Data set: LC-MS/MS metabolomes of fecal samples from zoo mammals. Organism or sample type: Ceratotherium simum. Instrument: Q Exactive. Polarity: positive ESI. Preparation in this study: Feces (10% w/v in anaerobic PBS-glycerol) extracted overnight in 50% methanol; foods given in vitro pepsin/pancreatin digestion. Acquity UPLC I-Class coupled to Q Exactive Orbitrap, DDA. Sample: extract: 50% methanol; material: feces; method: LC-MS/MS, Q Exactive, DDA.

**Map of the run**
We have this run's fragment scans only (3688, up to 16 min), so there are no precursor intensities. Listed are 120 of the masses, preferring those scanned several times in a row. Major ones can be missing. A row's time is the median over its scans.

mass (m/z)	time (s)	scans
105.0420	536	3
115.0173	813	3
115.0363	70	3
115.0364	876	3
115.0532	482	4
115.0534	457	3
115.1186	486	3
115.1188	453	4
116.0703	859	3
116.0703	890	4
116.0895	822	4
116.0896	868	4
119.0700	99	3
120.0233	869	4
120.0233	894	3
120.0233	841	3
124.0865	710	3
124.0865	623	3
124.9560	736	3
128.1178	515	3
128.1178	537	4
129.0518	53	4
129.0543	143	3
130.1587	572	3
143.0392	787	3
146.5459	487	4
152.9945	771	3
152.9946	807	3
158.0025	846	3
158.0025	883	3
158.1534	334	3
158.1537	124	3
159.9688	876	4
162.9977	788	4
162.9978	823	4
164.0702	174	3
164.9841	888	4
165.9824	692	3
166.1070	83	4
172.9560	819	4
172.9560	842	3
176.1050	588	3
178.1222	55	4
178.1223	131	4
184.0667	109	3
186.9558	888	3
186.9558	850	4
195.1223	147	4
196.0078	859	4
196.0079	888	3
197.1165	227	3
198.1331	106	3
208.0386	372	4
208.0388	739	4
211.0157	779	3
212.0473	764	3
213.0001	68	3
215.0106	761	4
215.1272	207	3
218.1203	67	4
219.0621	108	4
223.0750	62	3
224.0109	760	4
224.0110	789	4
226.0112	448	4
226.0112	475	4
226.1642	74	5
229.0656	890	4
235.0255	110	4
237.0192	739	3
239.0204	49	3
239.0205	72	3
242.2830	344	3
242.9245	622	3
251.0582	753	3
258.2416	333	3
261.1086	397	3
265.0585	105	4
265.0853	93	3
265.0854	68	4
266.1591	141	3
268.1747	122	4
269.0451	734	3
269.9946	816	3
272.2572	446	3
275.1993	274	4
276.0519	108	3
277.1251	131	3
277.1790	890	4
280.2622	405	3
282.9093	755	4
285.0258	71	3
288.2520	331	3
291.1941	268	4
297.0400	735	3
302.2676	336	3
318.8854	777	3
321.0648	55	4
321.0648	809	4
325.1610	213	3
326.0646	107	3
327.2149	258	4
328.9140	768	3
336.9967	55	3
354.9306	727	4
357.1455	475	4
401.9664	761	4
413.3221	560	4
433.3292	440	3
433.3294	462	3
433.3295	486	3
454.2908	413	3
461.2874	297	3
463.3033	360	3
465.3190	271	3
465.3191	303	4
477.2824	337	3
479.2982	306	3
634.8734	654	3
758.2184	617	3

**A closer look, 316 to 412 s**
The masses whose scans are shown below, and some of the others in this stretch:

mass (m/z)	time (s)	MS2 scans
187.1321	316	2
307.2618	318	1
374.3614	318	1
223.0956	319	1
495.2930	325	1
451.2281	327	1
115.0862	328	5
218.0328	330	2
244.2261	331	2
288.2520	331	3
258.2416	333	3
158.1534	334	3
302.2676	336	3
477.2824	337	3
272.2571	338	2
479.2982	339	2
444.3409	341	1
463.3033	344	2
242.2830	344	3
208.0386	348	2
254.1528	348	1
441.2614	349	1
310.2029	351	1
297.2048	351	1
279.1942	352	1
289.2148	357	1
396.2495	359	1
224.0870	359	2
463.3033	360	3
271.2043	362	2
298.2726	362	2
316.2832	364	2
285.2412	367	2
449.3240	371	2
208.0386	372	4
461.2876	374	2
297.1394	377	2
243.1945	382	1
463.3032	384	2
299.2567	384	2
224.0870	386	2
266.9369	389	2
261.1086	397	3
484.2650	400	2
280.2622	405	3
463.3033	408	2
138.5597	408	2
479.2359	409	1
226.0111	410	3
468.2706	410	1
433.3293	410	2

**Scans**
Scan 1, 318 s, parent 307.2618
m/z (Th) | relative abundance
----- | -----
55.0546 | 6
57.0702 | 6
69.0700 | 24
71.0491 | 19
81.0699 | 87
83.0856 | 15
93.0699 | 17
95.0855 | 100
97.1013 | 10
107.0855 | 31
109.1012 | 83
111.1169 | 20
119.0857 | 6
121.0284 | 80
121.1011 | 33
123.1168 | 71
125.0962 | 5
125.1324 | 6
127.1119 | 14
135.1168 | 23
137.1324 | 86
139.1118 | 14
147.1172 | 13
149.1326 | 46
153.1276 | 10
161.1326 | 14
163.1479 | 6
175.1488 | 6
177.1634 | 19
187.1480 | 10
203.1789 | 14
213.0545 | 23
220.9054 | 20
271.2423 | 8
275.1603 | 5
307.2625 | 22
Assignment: Ion formula C20H35O2+; adduct and structure open. (p = 1.00). Class: Fatty Acyls.
Peaks: 307.2625 = precursor; 271.2423 = C20H31+ (loss of 2 H2O); 203.1789 = C15H23+ (loss of C5H12O2); 177.1634 = C13H21+ (loss of C7H14O2); 175.1488 = C13H19+ (loss of C7H16O2); 163.1479 = C12H19+ (loss of C8H16O2); 161.1326 = C12H17+ (loss of C8H18O2); 153.1276 = C10H17O+ (loss of C10H18O); 149.1326 = C11H17+ (loss of C9H18O2); 147.1172 = C11H15+ (loss of C9H20O2); 139.1118 = C9H15O+ (loss of C11H20O); 137.1324 = C10H17+ (loss of C10H18O2); 135.1168 = C10H15+ (loss of C10H20O2); 127.1119 = C8H15O+ (loss of C12H20O); 125.1324 = C9H17+ (loss of C11H18O2); 125.0962 = C8H13O+ (loss of C12H22O); 123.1168 = C9H15+ (loss of C11H20O2); 121.1011 = C9H13+ (loss of C11H22O2); 119.0857 = C9H11+ (loss of C11H24O2); 111.1169 = C8H15+ (loss of C12H20O2); 109.1012 = C8H13+ (loss of C12H22O2); 107.0855 = C8H11+; 97.1013 = C7H13+; 95.0855 = C7H11+; 93.0699 = C7H9+; 83.0856 = C6H11+; 81.0699 = C6H9+; 71.0491 = C4H7O+; 69.0700 = C5H9+; 57.0702 = C4H9+; 55.0546 = C4H7+

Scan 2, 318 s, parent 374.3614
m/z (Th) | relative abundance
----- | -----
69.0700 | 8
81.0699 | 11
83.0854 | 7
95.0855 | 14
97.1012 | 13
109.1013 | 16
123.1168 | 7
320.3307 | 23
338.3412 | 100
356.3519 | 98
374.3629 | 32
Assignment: C22H48NO3+; most likely C22H47NO3 as [M+H]+. No structure assigned. (p = 0.99).
Peaks: 374.3629 = precursor; 356.3519 = C22H46NO2+ (loss of H2O); 338.3412 = C22H44NO+ (loss of 2 H2O); 320.3307 = C22H42N+ (loss of 3 H2O); 123.1168 = C9H15+; 109.1013 = C8H13+; 97.1012 = C7H13+; 95.0855 = C7H11+; 83.0854 = C6H11+; 81.0699 = C6H9+; 69.0700 = C5H9+

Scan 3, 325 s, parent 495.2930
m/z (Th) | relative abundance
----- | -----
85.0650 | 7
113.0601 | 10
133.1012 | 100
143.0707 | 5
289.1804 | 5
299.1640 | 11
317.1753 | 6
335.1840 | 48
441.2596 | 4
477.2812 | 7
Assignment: Ion formula C27H43O8+; adduct and structure open. (p = 0.94).
Peaks: 335.1840 = C19H27O5+ (loss of C8H16O3); 317.1753 = C19H25O4+ (loss of C8H18O4); 289.1804 = C18H25O3+; 143.0707 = C7H11O3+; 133.1012 = C10H13+; 113.0601 = C6H9O2+; 85.0650 = C5H9O+

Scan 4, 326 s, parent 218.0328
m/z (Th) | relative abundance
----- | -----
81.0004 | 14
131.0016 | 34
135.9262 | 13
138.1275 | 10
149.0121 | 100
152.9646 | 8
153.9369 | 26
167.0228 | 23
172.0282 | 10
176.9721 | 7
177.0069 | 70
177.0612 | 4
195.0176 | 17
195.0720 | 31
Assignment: Likely metal adduct ion. This scan alone may not settle the call. (p = 0.82)

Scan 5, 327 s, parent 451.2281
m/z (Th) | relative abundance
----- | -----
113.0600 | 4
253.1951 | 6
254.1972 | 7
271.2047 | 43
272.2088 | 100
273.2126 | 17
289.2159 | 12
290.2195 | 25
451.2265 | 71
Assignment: Unknown.

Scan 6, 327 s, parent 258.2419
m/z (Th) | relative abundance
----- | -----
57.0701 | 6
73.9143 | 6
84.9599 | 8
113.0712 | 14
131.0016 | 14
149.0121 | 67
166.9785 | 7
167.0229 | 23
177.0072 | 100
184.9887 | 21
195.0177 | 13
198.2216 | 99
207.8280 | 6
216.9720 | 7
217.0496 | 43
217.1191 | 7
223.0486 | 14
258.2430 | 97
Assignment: C15H32NO2+; most likely C15H31NO2 as [M+H]+. No structure assigned. Some main peaks are unassigned, so the spectrum may be mixed.

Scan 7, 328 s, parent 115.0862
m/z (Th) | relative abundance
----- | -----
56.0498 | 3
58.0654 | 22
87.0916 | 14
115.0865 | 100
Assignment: Tentatively 1,3-Dimethyl-2-imidazolidinone, CN1CCN(C)C1=O (C5H10N2O, [M+H]+). (p = 0.68).
Ranked candidates for C5H10N2O [M+H]+: 1,3-Dimethyl-2-imidazolidinone, CN1CCN(C)C1=O (68%); 1-methylpiperazin-2-one, CN1CCNCC1=O (7%); other (25%)
Peaks: 115.0865 = precursor; 87.0916 = C4H11N2+ (loss of CO); 58.0654 = C3H8N+ (loss of C2H3NO); 56.0498 = C3H6N+ (loss of C2H5NO)

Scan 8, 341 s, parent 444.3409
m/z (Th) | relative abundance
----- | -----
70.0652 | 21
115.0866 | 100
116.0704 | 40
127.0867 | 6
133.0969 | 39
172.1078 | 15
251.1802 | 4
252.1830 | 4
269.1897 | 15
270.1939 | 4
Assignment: C23H46N3O5+; most likely C23H45N3O5 as [M+H]+. No structure assigned. (p = 0.95). Class: Carboxylic acids and derivatives.
Ranked candidates for C23H45N3O5 [M+H]+: CCCCCCCCCCCCCC(O)CC(=O)NCC(=O)NC(CCCN)C(=O)O (in silico) (21%); other (79%)
Peaks: 172.1078 = C7H14N3O2+; 133.0969 = C5H13N2O2+; 127.0867 = C6H11N2O+; 116.0704 = C5H10NO2+; 115.0866 = C5H11N2O+; 70.0652 = C4H8N+

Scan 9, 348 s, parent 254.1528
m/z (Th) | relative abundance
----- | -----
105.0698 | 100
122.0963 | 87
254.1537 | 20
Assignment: C17H20NO+; most likely C17H19NO as [M+H]+. No structure assigned. (p = 1.00). Class: Fatty Acyls.
Peaks: 254.1537 = precursor; 122.0963 = C8H12N+ (loss of C9H8O); 105.0698 = C8H9+ (loss of C9H11NO)

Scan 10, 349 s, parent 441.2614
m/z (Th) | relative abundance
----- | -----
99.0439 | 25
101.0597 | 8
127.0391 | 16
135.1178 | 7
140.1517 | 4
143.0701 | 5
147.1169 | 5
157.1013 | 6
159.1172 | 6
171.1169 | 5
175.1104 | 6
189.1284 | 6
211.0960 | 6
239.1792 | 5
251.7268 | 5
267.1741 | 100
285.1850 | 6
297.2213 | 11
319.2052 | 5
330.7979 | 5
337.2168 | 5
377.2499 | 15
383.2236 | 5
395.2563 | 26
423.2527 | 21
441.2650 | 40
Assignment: Ion formula C27H37O5+; adduct and structure open. (p = 0.99).
Peaks: 441.2650 = precursor; 423.2527 = C27H35O4+ (loss of H2O); 337.2168 = C23H29O2+ (loss of C4H8O3); 319.2052 = C23H27O+ (loss of C4H10O4); 297.2213 = C21H29O+ (loss of C6H8O4); 285.1850 = C19H25O2+ (loss of C8H12O3); 267.1741 = C19H23O+ (loss of C8H14O4); 239.1792 = C18H23+; 211.0960 = C11H15O4+; 171.1169 = C13H15+; 159.1172 = C12H15+; 157.1013 = C12H13+; 147.1169 = C11H15+; 143.0701 = C7H11O3+; 127.0391 = C6H7O3+; 101.0597 = C5H9O2+; 99.0439 = C5H7O2+

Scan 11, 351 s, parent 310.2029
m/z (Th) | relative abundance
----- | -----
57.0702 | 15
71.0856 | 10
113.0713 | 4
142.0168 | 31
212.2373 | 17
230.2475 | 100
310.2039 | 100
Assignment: C14H32NO4S+; most likely C14H31NO4S as [M+H]+. No structure assigned. (p = 0.93). Class: Organic sulfuric acids and derivatives.
Peaks: 310.2039 = precursor; 230.2475 = C14H32NO+ (loss of SO3); 212.2373 = C14H30N+ (loss of H2O4S); 142.0168 = C2H8NO4S+ (loss of C12H24); 71.0856 = C5H11+; 57.0702 = C4H9+

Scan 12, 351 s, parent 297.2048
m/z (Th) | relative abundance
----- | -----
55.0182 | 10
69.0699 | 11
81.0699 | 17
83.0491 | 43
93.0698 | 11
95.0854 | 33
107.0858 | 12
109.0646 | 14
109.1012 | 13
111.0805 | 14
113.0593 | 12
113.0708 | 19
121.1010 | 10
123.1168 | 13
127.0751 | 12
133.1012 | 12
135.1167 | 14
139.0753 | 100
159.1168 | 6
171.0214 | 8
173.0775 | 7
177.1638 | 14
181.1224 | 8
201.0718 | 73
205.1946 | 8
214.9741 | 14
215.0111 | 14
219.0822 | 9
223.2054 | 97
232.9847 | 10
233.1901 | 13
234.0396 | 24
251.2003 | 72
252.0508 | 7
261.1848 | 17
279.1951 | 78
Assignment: Ion formula C17H29O4+; adduct and structure open. (p = 0.97).
Peaks: 279.1951 = C17H27O3+ (loss of H2O); 261.1848 = C17H25O2+ (loss of 2 H2O); 251.2003 = C16H27O2+ (loss of CH2O2); 233.1901 = C16H25O+ (loss of CH2O2 + H2O); 223.2054 = C15H27O+ (loss of C2H2O3); 205.1946 = C15H25+ (loss of C2H4O4); 181.1224 = C11H17O2+ (loss of C6H12O2); 177.1638 = C13H21+ (loss of C4H8O4); 159.1168 = C12H15+; 139.0753 = C8H11O2+ (loss of C9H18O2); 135.1167 = C10H15+ (loss of C7H14O4); 133.1012 = C10H13+ (loss of C7H16O4); 127.0751 = C7H11O2+ (loss of C10H18O2); 123.1168 = C9H15+ (loss of C8H14O4); 121.1010 = C9H13+ (loss of C8H16O4); 113.0593 = C6H9O2+ (loss of C11H20O2); 111.0805 = C7H11O+ (loss of C10H18O3); 109.1012 = C8H13+ (loss of C9H16O4); 109.0646 = C7H9O+ (loss of C10H20O3); 107.0858 = C8H11+ (loss of C9H18O4); 95.0854 = C7H11+; 93.0698 = C7H9+; 83.0491 = C5H7O+; 81.0699 = C6H9+; 69.0699 = C5H9+; 55.0182 = C3H3O+

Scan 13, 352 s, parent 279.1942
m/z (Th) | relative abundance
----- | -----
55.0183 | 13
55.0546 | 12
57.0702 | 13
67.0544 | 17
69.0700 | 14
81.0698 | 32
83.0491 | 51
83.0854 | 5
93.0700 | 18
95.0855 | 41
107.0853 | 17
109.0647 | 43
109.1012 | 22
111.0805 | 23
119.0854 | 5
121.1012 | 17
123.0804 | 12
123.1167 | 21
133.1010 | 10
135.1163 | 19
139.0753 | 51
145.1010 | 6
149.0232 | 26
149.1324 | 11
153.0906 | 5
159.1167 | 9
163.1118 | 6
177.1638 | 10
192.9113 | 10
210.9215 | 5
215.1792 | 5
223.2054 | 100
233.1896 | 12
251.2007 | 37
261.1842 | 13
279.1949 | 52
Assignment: Ion formula C17H27O3+; adduct and structure open. (p = 0.99).
Peaks: 279.1949 = precursor; 261.1842 = C17H25O2+ (loss of H2O); 251.2007 = C16H27O2+ (loss of CO); 233.1896 = C16H25O+ (loss of CH2O2); 223.2054 = C15H27O+ (loss of C2O2); 215.1792 = C16H23+ (loss of CH2O2 + H2O); 177.1638 = C13H21+ (loss of C4H6O3); 163.1118 = C11H15O+ (loss of C6H12O2); 159.1167 = C12H15+ (loss of C5H12O3); 153.0906 = C9H13O2+ (loss of C8H14O); 149.1324 = C11H17+ (loss of C6H10O3); 145.1010 = C11H13+ (loss of C6H14O3); 139.0753 = C8H11O2+ (loss of C9H16O); 135.1163 = C10H15+ (loss of C7H12O3); 133.1010 = C10H13+ (loss of C7H14O3); 123.1167 = C9H15+ (loss of C8H12O3); 123.0804 = C8H11O+ (loss of C9H16O2); 121.1012 = C9H13+ (loss of C8H14O3); 119.0854 = C9H11+ (loss of C8H16O3); 111.0805 = C7H11O+ (loss of C10H16O2); 109.1012 = C8H13+ (loss of C9H14O3); 109.0647 = C7H9O+ (loss of C10H18O2); 107.0853 = C8H11+ (loss of C9H16O3); 95.0855 = C7H11+ (loss of C10H16O3); 93.0700 = C7H9+ (loss of C10H18O3); 83.0854 = C6H11+ (loss of C11H16O3); 83.0491 = C5H7O+ (loss of C12H20O2); 81.0698 = C6H9+ (loss of C11H18O3); 69.0700 = C5H9+; 67.0544 = C5H7+; 57.0702 = C4H9+; 55.0546 = C4H7+; 55.0183 = C3H3O+

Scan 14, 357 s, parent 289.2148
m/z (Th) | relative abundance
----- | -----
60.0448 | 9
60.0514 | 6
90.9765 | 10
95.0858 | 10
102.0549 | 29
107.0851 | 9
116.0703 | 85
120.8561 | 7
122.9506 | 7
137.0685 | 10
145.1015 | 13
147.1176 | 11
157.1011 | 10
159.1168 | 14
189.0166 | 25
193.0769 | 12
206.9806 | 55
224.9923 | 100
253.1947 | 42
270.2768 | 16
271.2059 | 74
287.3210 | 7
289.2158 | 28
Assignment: Ion formula C19H29O2+; adduct and structure open.

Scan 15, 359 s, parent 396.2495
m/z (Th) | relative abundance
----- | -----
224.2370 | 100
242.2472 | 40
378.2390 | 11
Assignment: C18H39NO6P+; most likely C18H38NO6P as [M+H]+. No structure assigned. (p = 0.81).
Peaks: 378.2390 = C18H37NO5P+ (loss of H2O); 242.2472 = C15H32NO+ (loss of C3H7O5P); 224.2370 = C15H30N+ (loss of C3H9O6P)

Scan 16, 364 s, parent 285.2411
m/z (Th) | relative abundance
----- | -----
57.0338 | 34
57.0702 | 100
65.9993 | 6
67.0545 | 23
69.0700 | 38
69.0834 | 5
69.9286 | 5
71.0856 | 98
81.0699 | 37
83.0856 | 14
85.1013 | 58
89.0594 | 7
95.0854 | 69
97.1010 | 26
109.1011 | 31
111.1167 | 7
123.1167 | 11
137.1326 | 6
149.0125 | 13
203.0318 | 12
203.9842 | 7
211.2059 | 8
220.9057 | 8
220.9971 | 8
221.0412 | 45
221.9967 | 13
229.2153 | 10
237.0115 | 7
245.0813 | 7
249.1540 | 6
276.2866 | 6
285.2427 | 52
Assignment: [M+H-H2O]+ of MG 14:0, C17H34O4; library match, given at the level the spectrum supports. Class: monoacylglycerol.
Peaks: 285.2427 = precursor; 229.2153 = C14H29O2+ (loss of C3H4O); 211.2059 = C14H27O+ (loss of C3H6O2); 137.1326 = C10H17+ (loss of C7H16O3); 123.1167 = C9H15+ (loss of C8H18O3); 111.1167 = C8H15+ (loss of C9H18O3); 109.1011 = C8H13+ (loss of C9H20O3); 97.1010 = C7H13+ (loss of C10H20O3); 95.0854 = C7H11+ (loss of C10H22O3); 85.1013 = C6H13+; 83.0856 = C6H11+; 81.0699 = C6H9+; 71.0856 = C5H11+; 69.0700 = C5H9+; 67.0545 = C5H7+; 57.0702 = C4H9+; 57.0338 = C3H5O+

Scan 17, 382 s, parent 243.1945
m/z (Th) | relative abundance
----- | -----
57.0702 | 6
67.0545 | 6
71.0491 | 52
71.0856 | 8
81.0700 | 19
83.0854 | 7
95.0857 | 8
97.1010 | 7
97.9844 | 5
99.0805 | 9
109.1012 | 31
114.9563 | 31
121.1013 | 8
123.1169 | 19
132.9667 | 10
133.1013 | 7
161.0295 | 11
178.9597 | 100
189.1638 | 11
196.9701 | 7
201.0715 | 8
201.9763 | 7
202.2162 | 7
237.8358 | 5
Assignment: Best ion formula, uncertain: C14H27O3+.

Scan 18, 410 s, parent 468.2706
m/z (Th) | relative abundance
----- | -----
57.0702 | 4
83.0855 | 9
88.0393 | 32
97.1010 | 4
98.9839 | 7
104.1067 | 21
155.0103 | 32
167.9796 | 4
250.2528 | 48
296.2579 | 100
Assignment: Tentatively the lipid LPS O-15:1 (C21H42NO8P, [M+H]+). (p = 0.91).
Peaks: 296.2579 = C18H34NO2+ (loss of C3H9O6P); 250.2528 = C17H32N+; 155.0103 = C3H8O5P+; 104.1067 = C5H14NO+; 98.9839 = H4O4P+; 97.1010 = C7H13+; 88.0393 = C3H6NO2+; 83.0855 = C6H11+; 57.0702 = C4H9+

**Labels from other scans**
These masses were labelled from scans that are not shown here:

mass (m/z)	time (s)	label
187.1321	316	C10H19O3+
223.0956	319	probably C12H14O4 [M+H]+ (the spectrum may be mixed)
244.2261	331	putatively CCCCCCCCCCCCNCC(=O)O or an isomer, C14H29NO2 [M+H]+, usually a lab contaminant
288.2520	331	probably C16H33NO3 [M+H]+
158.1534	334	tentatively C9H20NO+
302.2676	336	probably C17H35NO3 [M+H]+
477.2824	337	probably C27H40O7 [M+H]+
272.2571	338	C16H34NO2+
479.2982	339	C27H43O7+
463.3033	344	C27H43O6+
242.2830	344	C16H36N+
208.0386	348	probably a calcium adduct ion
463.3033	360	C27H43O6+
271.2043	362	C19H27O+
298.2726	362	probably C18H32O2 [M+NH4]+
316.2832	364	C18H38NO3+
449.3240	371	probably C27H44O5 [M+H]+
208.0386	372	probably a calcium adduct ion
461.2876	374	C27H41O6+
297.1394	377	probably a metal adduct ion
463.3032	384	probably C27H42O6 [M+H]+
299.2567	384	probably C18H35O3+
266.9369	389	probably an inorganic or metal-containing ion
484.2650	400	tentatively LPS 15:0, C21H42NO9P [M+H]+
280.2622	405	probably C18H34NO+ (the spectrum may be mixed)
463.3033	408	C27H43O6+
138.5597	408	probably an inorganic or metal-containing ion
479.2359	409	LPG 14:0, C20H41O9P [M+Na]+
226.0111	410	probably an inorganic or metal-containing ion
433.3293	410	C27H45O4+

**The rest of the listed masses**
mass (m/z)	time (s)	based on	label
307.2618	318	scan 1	C20H35O2+
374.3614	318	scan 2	probably C22H47NO3 [M+H]+
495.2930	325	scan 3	C27H43O8+
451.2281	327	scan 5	not assigned
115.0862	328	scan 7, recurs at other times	tentatively 1,3-Dimethyl-2-imidazolidinone, C5H10N2O [M+H]+ (perhaps background, or a peak's tail)
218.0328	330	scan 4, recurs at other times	probably a metal adduct ion (perhaps background, or a peak's tail)
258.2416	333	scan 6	probably C15H31NO2 [M+H]+ (the spectrum may be mixed)
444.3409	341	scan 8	probably C23H45N3O5 [M+H]+
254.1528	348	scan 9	probably C17H19NO [M+H]+
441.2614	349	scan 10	C27H37O5+
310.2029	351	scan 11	probably C14H31NO4S [M+H]+
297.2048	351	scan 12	C17H29O4+
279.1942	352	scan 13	C17H27O3+
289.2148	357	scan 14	probably C19H29O2+
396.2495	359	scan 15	probably C18H38NO6P [M+H]+
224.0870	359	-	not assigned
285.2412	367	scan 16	putatively MG 14:0, C17H34O4 [M+H-H2O]+
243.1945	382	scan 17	tentatively C14H27O3+
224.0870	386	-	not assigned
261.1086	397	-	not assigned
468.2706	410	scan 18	tentatively LPS O-15:1, C21H42NO8P [M+H]+